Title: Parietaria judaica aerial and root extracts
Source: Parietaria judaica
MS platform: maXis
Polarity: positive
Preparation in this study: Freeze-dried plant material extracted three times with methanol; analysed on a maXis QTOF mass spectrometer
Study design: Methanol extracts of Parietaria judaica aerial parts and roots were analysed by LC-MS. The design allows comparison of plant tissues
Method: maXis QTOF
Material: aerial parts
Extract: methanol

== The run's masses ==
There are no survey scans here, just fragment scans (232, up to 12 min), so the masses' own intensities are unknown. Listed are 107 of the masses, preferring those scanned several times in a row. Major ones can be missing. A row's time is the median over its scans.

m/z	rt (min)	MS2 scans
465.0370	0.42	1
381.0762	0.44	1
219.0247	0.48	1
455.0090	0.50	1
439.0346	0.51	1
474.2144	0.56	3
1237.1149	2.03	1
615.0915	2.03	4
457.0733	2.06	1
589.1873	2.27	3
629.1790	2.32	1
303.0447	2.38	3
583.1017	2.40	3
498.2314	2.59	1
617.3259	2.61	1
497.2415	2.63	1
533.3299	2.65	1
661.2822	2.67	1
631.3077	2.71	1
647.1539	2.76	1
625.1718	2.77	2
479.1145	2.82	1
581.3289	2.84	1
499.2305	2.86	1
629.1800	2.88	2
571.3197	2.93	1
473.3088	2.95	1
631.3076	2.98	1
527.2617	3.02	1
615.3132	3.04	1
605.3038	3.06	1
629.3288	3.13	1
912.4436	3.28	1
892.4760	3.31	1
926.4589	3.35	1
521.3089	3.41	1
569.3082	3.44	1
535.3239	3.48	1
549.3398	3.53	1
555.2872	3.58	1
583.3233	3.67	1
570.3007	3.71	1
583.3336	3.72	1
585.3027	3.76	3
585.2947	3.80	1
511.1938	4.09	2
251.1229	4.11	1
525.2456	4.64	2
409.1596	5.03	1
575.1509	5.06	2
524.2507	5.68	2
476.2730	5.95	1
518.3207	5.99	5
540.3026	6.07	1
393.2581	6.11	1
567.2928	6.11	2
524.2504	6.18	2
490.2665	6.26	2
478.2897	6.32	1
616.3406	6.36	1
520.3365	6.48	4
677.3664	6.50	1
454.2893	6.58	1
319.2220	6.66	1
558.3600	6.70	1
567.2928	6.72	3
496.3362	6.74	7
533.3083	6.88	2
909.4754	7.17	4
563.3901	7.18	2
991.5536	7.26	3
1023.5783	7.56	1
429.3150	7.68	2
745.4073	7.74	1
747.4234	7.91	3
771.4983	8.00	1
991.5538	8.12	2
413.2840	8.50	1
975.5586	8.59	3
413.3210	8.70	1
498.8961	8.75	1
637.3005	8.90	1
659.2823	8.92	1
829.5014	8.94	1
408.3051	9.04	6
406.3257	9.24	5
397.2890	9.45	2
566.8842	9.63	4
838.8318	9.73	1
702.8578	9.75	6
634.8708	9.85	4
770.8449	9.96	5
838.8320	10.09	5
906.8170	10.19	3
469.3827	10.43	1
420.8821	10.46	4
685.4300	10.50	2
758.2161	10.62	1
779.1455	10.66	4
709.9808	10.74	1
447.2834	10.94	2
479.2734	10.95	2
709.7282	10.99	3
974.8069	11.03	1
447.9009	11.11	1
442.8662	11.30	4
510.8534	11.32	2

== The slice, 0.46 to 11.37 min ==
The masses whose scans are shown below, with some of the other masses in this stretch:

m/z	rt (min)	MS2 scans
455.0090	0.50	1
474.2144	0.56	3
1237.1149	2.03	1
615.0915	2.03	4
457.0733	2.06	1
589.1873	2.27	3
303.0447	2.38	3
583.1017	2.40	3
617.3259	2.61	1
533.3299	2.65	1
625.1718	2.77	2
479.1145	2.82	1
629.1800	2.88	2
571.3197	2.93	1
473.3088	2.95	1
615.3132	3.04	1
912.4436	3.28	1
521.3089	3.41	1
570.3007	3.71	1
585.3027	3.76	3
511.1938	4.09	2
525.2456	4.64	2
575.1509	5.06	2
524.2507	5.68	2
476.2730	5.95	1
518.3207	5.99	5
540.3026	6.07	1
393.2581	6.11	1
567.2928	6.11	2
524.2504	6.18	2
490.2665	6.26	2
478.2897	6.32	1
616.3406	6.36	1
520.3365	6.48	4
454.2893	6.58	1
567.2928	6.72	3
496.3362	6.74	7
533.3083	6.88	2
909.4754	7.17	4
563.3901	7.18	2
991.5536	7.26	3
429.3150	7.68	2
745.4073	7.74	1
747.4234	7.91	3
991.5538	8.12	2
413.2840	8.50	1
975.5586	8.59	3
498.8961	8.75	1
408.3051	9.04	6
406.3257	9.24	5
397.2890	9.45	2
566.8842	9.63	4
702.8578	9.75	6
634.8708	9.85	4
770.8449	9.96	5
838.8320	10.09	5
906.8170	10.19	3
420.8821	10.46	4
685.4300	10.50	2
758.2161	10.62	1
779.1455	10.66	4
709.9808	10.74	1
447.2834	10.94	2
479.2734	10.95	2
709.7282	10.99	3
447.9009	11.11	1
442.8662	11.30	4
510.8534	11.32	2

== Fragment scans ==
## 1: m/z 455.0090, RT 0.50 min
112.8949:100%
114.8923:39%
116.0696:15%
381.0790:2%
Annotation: Reads as inorganic or metal-containing ion.

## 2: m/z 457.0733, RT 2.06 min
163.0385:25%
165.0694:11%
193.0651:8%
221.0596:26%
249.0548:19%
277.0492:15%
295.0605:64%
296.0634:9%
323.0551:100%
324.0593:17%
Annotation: Ion C22H17O11+, likely [M+H]+ of C22H16O11; structure open.
Peak assignments:
- 163.0385 C9H7O3+
- 165.0694 C13H9+
- 193.0651 C14H9O+
- 221.0596 C15H9O2+
- 249.0548 C16H9O3+
- 277.0492 C17H9O4+
- 295.0605 C17H11O5+
- 323.0551 C18H11O6+

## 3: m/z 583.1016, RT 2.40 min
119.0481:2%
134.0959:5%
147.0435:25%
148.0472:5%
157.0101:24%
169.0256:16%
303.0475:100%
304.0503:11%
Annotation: Ion formula C26H24NaO14+; adduct and structure open. Likely class: Cinnamic acids and derivatives.
Peak assignments:
- 147.0435 C9H7O2+
- 157.0101 C4H6NaO5+
- 169.0256 C9H6NaO2+
- 303.0475 C13H12NaO7+

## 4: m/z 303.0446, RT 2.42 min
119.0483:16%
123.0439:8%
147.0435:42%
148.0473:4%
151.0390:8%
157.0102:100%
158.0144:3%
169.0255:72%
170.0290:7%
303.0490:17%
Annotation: Tentatively 2-(p-coumaroyl)malic acid, O=C(O)CC(OC(=O)C=Cc1ccc(O)cc1)C(=O)O (C13H12O7, [M+Na]+). Likely class: Cinnamic acids and derivatives.
Peak assignments:
- 119.0483 C8H7O+
- 123.0439 C7H7O2+
- 147.0435 C9H7O2+
- 151.0390 C8H7O3+
- 157.0102 C4H6NaO5+
- 169.0255 C9H6NaO2+
- 303.0490 C13H12NaO7+ (precursor)
Chance of each structure for C13H12O7 [M+Na]+:
- 2-(p-coumaroyl)malic acid, O=C(O)CC(OC(=O)C=Cc1ccc(O)cc1)C(=O)O: 0.64
- O=C(O)CC(O)C(=O)OC(=O)C=Cc1ccc(O)cc1: 0.05
- something else: 0.31

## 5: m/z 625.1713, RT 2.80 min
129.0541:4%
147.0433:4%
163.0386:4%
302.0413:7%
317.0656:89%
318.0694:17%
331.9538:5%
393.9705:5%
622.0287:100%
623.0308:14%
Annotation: Ion formula C28H33O16+; adduct and structure open. Some main peaks are unassigned, so the spectrum may be mixed.

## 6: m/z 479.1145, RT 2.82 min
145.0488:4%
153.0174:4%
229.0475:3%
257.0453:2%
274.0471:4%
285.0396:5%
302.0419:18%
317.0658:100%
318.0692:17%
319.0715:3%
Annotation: Ion formula C22H23O12+; adduct and structure open. Likely class: Flavonoids.
Peak assignments:
- 285.0396 C15H9O6+
- 302.0419 C15H10O7+•
- 317.0658 C16H13O7+

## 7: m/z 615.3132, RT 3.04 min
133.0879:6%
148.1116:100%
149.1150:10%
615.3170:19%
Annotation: Ion formula probably C35H43N4O6+. Likely class: Carboxylic acids and derivatives.
Peak assignments:
- 148.1116 C10H14N+
- 615.3170 C35H43N4O6+ (precursor)

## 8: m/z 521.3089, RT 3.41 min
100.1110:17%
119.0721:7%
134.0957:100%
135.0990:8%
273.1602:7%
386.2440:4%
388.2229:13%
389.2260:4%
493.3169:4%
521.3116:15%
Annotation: Ion C30H41N4O4+, likely [M+H]+ of C30H40N4O4; structure open.
Peak assignments:
- 134.0957 C9H12N+
- 273.1602 C16H21N2O2+
- 388.2229 C21H30N3O4+
- 493.3169 C29H41N4O3+ (CO lost)
- 521.3116 C30H41N4O4+ (precursor)
Chance of each structure for C30H40N4O4 [M+H]+:
- Sanjoinine B, CCC(C)C1NC(=O)C(NC(=O)C(Cc2ccccc2)NC)C(C(C)C)Oc2ccc(cc2)C=CNC1=O: 0.17
- CNC(Cc1ccccc1)C(=O)NC1C(=O)NC(CC(C)C)C(=O)NC=Cc2ccc(cc2)OC1C(C)C: 0.11
- something else: 0.72

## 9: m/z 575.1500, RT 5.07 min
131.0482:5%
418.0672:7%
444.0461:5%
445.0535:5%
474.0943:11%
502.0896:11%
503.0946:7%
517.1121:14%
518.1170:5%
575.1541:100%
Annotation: Ion C31H27O11+, likely [M+H]+ of C31H26O11; structure open.
Peak assignments:
- 131.0482 C9H7O+
- 418.0672 C23H14O8+•
- 474.0943 C26H18O9+•
- 502.0896 C27H18O10+•
- 517.1121 C28H21O10+ (C3H6O lost)
- 575.1541 C31H27O11+ (precursor)
Chance of each structure for C31H26O11 [M+H]+:
- Aurasperone F, COc1cc(OC)c2c(O)c3c(=O)cc(C)oc3c(-c3c(O)cc4cc5c(c(O)c4c3OC)C(=O)CC(C)(O)O5)c2c1: 0.08
- COc1cc(OC)c2c(O)c3c(c(-c4c(O)cc5cc(O)c6c(=O)cc(C)oc6c5c4OC)c2c1)OC(C)(O)CC3=O: 0.03
- something else: 0.89

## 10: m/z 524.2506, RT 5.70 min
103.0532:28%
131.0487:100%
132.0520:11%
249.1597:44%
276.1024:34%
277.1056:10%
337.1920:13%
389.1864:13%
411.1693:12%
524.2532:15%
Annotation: Tentatively CCC(C)C1NC(=O)C(NC(=O)C=Cc2ccccc2)C(c2ccccc2)Oc2ccc(cc2)C=CNC1=O or a related isomer (C32H33N3O4, [M+H]+).
Peak assignments:
- 131.0487 C9H7O+
- 249.1597 C14H21N2O2+
- 276.1024 C18H14NO2+
- 337.1920 C21H25N2O2+
- 389.1864 C24H25N2O3+
- 411.1693 C26H23N2O3+
- 524.2532 C32H34N3O4+ (precursor)
Chance of each structure for C32H33N3O4 [M+H]+:
- CCC(C)C1NC(=O)C(NC(=O)C=Cc2ccccc2)C(c2ccccc2)Oc2ccc(cc2)C=CNC1=O: 0.15
- CC(C)CC1NC(=O)C(NC(=O)C=Cc2ccccc2)C(c2ccccc2)Oc2ccc(cc2)C=CNC1=O (in silico): 0.04
- something else: 0.81

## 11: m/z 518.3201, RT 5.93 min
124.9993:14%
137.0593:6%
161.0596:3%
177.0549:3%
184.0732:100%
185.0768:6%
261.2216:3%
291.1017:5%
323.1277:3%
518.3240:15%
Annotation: Likely the lipid LPC 18:3 (C26H48NO7P, [M+H]+). This scan alone may not settle the call.
Peak assignments:
- 124.9993 C2H6O4P+
- 137.0593 C8H9O2+
- 184.0732 C5H15NO4P+
- 518.3240 C26H49NO7P+ (precursor)

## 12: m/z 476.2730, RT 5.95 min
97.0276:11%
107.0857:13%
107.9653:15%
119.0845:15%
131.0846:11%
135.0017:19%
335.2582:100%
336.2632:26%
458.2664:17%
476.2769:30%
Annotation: Likely the lipid LPE 18:3 (C23H42NO7P, [M+H]+).
Peak assignments:
- 97.0276 C5H5O2+
- 107.0857 C8H11+
- 131.0846 C10H11+
- 335.2582 C21H35O3+
- 458.2664 C23H41NO6P+ (H2O lost)
- 476.2769 C23H43NO7P+ (precursor)

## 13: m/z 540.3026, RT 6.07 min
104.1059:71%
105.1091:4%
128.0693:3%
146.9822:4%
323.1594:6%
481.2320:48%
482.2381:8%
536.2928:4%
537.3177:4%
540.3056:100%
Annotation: Comes out with scan 11, and the two masses fit one molecule, C26H48NO7P, as [M+H]+ there and [M+Na]+ here. So this ion is probably C26H48NNaO7P+.

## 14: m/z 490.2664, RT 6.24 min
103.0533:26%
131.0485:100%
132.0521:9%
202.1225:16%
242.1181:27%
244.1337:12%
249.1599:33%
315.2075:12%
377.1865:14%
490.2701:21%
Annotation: Ion formula probably C29H36N3O4+.
Peak assignments:
- 103.0533 C8H7+
- 131.0485 C9H7O+
- 202.1225 C13H16NO+
- 242.1181 C15H16NO2+
- 244.1337 C15H18NO2+
- 249.1599 C14H21N2O2+
- 315.2075 C19H27N2O2+
- 377.1865 C23H25N2O3+
- 490.2701 C29H36N3O4+ (precursor)

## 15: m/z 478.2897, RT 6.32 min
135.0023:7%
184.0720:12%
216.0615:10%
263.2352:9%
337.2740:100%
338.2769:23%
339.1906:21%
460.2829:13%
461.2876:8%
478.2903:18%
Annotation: Ion formula C23H45NO7P+; adduct and structure open. Likely class: Glycerophospholipids.
Peak assignments:
- 337.2740 C21H37O3+
- 460.2829 C23H43NO6P+ (H2O lost)
- 478.2903 C23H45NO7P+ (precursor)

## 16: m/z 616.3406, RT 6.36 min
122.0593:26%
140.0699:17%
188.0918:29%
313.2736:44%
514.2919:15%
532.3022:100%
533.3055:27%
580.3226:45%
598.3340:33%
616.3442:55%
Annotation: Ion C27H55NO12P+, likely [M+H]+ of C27H54NO12P; structure open. Likely class: Glycerophospholipids.
Peak assignments:
- 122.0593 C7H8NO+
- 140.0699 C7H10NO2+
- 188.0918 C8H14NO4+
- 313.2736 C19H37O3+
- 514.2919 C26H45NO7P+
- 532.3022 C26H47NO8P+
- 598.3340 C27H53NO11P+ (H2O lost)
- 616.3442 C27H55NO12P+ (precursor)
Chance of each structure for C27H54NO12P [M+H]+:
- CCCCCCCCCCCCCCCC(=O)OCC(O)COP(=O)(O)OCCNCC1(O)OCC(O)C(O)C1O: 0.34
- CCCCCCCCCCCCCCCC(=O)OC(CO)COP(=O)(O)OCCNCC1(O)OCC(O)C(O)C1O: 0.12
- something else: 0.54

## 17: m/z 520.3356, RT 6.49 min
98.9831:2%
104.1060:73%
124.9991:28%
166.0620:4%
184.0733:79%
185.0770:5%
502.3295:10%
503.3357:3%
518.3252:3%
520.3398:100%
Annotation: Ion C26H51NO7P+, likely [M+H]+ of C26H50NO7P; structure open. Likely class: Glycerophospholipids.
Peak assignments:
- 104.1060 C5H14NO+
- 124.9991 C2H6O4P+
- 166.0620 C5H13NO3P+
- 184.0733 C5H15NO4P+
- 502.3295 C26H49NO6P+ (H2O lost)
- 520.3398 C26H51NO7P+ (precursor)

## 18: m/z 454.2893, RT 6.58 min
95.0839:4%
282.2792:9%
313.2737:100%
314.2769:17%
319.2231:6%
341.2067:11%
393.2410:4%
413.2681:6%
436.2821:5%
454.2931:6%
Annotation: Ion formula C21H45NO7P+; adduct and structure open. Likely class: Glycerophospholipids.
Peak assignments:
- 282.2792 C18H36NO+
- 313.2737 C19H37O3+
- 393.2410 C19H38O6P+ (C2H7NO lost)
- 436.2821 C21H43NO6P+ (H2O lost)
- 454.2931 C21H45NO7P+ (precursor)

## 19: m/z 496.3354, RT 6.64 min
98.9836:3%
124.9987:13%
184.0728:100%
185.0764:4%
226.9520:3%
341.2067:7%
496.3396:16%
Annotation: Ion formula C24H51NO7P+; adduct and structure open. Likely class: Glycerophospholipids.
Peak assignments:
- 184.0728 C5H15NO4P+
- 496.3396 C24H51NO7P+ (precursor)

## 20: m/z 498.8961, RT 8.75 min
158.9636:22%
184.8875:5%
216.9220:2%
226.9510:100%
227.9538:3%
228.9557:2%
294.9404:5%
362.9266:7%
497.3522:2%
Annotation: Reads as inorganic or metal-containing ion.

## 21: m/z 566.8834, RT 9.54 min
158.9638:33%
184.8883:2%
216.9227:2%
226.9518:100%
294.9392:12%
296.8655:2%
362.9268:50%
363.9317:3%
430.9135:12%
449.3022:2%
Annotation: Reads as inorganic or metal-containing ion.

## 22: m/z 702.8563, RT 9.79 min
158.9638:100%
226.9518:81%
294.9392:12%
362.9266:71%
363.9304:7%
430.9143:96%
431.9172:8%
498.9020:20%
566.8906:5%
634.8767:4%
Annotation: Reads as salt cluster ion (C10H6O16F6Na9+).

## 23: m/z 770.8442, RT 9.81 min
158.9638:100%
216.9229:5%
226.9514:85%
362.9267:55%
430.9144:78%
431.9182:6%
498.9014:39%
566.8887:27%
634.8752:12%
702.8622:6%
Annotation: Reads as salt cluster ion (C11H7O18F6Na10+).

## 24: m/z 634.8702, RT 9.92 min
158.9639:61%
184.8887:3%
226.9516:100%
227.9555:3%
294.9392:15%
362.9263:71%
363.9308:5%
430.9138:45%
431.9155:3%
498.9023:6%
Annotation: Reads as inorganic or metal-containing ion.

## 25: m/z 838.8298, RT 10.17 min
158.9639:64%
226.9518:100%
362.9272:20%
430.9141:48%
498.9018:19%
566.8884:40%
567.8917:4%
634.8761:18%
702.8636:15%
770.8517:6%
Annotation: Reads as salt cluster ion (C9H16O25P2Na11+).

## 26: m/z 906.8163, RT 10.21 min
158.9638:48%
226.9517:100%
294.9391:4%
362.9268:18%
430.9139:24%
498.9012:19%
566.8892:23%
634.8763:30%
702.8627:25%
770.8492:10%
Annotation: Reads as salt cluster ion (C13H13O26Na14+).

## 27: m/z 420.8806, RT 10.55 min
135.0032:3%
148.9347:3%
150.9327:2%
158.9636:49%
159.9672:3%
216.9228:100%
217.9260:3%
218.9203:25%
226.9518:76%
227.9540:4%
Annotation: Reads as inorganic or metal-containing ion.

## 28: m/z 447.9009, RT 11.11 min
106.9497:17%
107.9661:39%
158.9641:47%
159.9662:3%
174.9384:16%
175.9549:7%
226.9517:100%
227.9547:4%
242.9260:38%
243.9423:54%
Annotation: Reads as inorganic or metal-containing ion.

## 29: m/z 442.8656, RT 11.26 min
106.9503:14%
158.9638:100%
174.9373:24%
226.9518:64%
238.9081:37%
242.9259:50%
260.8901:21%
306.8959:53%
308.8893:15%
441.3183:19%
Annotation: Reads as inorganic or metal-containing ion.

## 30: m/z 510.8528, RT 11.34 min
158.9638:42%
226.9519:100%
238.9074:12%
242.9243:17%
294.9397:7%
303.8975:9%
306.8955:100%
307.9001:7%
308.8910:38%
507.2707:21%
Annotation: Reads as inorganic or metal-containing ion.

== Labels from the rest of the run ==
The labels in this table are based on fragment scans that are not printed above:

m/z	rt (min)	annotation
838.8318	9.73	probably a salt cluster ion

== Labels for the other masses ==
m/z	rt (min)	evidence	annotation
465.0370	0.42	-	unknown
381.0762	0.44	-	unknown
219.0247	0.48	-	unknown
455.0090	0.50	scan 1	probably an inorganic or metal-containing ion
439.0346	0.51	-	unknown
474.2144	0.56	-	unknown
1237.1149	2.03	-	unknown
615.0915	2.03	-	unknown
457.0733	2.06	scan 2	probably C22H16O11 [M+H]+
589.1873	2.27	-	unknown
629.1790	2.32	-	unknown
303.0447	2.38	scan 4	tentatively 2-(p-coumaroyl)malic acid, C13H12O7 [M+Na]+
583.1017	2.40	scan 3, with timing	probably [2M+Na]+ of the molecule that gives 303.0447 (tentatively 2-(p-coumaroyl)malic acid)
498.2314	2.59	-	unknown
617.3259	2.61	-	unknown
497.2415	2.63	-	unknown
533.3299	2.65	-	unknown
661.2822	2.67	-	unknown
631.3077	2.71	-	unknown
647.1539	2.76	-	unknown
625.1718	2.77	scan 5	probably C28H33O16+ (the spectrum may be mixed)
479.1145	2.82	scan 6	C22H23O12+
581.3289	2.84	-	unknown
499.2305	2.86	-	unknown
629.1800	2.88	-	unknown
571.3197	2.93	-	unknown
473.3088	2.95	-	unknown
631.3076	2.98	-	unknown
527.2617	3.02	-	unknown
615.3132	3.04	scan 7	tentatively C35H43N4O6+
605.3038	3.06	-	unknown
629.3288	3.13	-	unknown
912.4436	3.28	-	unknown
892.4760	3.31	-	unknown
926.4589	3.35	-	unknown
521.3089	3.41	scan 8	probably C30H40N4O4 [M+H]+
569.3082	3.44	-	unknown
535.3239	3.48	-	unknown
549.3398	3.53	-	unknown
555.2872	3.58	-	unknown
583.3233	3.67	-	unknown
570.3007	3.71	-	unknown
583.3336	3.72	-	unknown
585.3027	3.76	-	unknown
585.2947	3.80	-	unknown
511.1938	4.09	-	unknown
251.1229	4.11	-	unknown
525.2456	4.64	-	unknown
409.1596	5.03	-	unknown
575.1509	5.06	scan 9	probably C31H26O11 [M+H]+
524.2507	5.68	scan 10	tentatively CCC(C)C1NC(=O)C(NC(=O)C=Cc2ccccc2)C(c2ccccc2)Oc2ccc(cc2)C=CNC1=O or an isomer, C32H33N3O4 [M+H]+
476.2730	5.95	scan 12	likely LPE 18:3, C23H42NO7P [M+H]+
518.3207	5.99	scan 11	likely LPC 18:3, C26H48NO7P [M+H]+
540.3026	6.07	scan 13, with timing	probably [M+Na]+ of the molecule that gives 518.3207 (likely LPC 18:3)
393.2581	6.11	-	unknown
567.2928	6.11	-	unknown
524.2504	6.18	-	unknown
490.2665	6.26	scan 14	tentatively C29H36N3O4+
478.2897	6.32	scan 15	C23H45NO7P+
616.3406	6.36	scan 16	probably C27H54NO12P [M+H]+
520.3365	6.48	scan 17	probably C26H50NO7P [M+H]+
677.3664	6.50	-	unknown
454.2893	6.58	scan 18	C21H45NO7P+
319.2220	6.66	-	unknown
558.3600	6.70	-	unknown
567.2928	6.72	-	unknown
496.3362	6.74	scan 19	C24H51NO7P+
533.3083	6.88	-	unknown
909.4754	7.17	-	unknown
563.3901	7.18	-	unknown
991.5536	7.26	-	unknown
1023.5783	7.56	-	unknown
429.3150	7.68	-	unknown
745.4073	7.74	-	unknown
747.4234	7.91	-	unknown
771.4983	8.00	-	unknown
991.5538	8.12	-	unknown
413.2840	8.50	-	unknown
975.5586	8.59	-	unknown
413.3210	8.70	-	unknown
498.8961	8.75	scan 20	probably an inorganic or metal-containing ion
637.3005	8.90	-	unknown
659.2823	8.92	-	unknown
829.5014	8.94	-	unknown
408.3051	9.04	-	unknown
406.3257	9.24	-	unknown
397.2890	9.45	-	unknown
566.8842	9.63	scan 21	probably an inorganic or metal-containing ion
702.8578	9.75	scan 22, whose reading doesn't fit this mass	unknown
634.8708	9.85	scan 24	probably an inorganic or metal-containing ion
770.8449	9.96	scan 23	probably a salt cluster ion
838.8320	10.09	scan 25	probably a salt cluster ion
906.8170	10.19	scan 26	probably a salt cluster ion
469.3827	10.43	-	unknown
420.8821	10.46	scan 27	probably an inorganic or metal-containing ion
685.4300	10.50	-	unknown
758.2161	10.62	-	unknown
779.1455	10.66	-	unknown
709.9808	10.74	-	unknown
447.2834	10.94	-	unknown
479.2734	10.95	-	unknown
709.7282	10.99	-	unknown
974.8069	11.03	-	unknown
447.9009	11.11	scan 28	probably an inorganic or metal-containing ion
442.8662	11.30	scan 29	probably an inorganic or metal-containing ion
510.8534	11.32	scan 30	probably an inorganic or metal-containing ion

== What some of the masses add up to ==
- At 2.38 min, 2 masses probably come from one molecule, tentatively 2-(p-coumaroyl)malic acid (C13H12O7): 303.0447 [M+Na]+ and 583.1017 [2M+Na]+.
- At 5.99 min, 2 masses probably come from one molecule, likely LPC 18:3 (C26H48NO7P): 518.3207 [M+H]+ and 540.3026 [M+Na]+.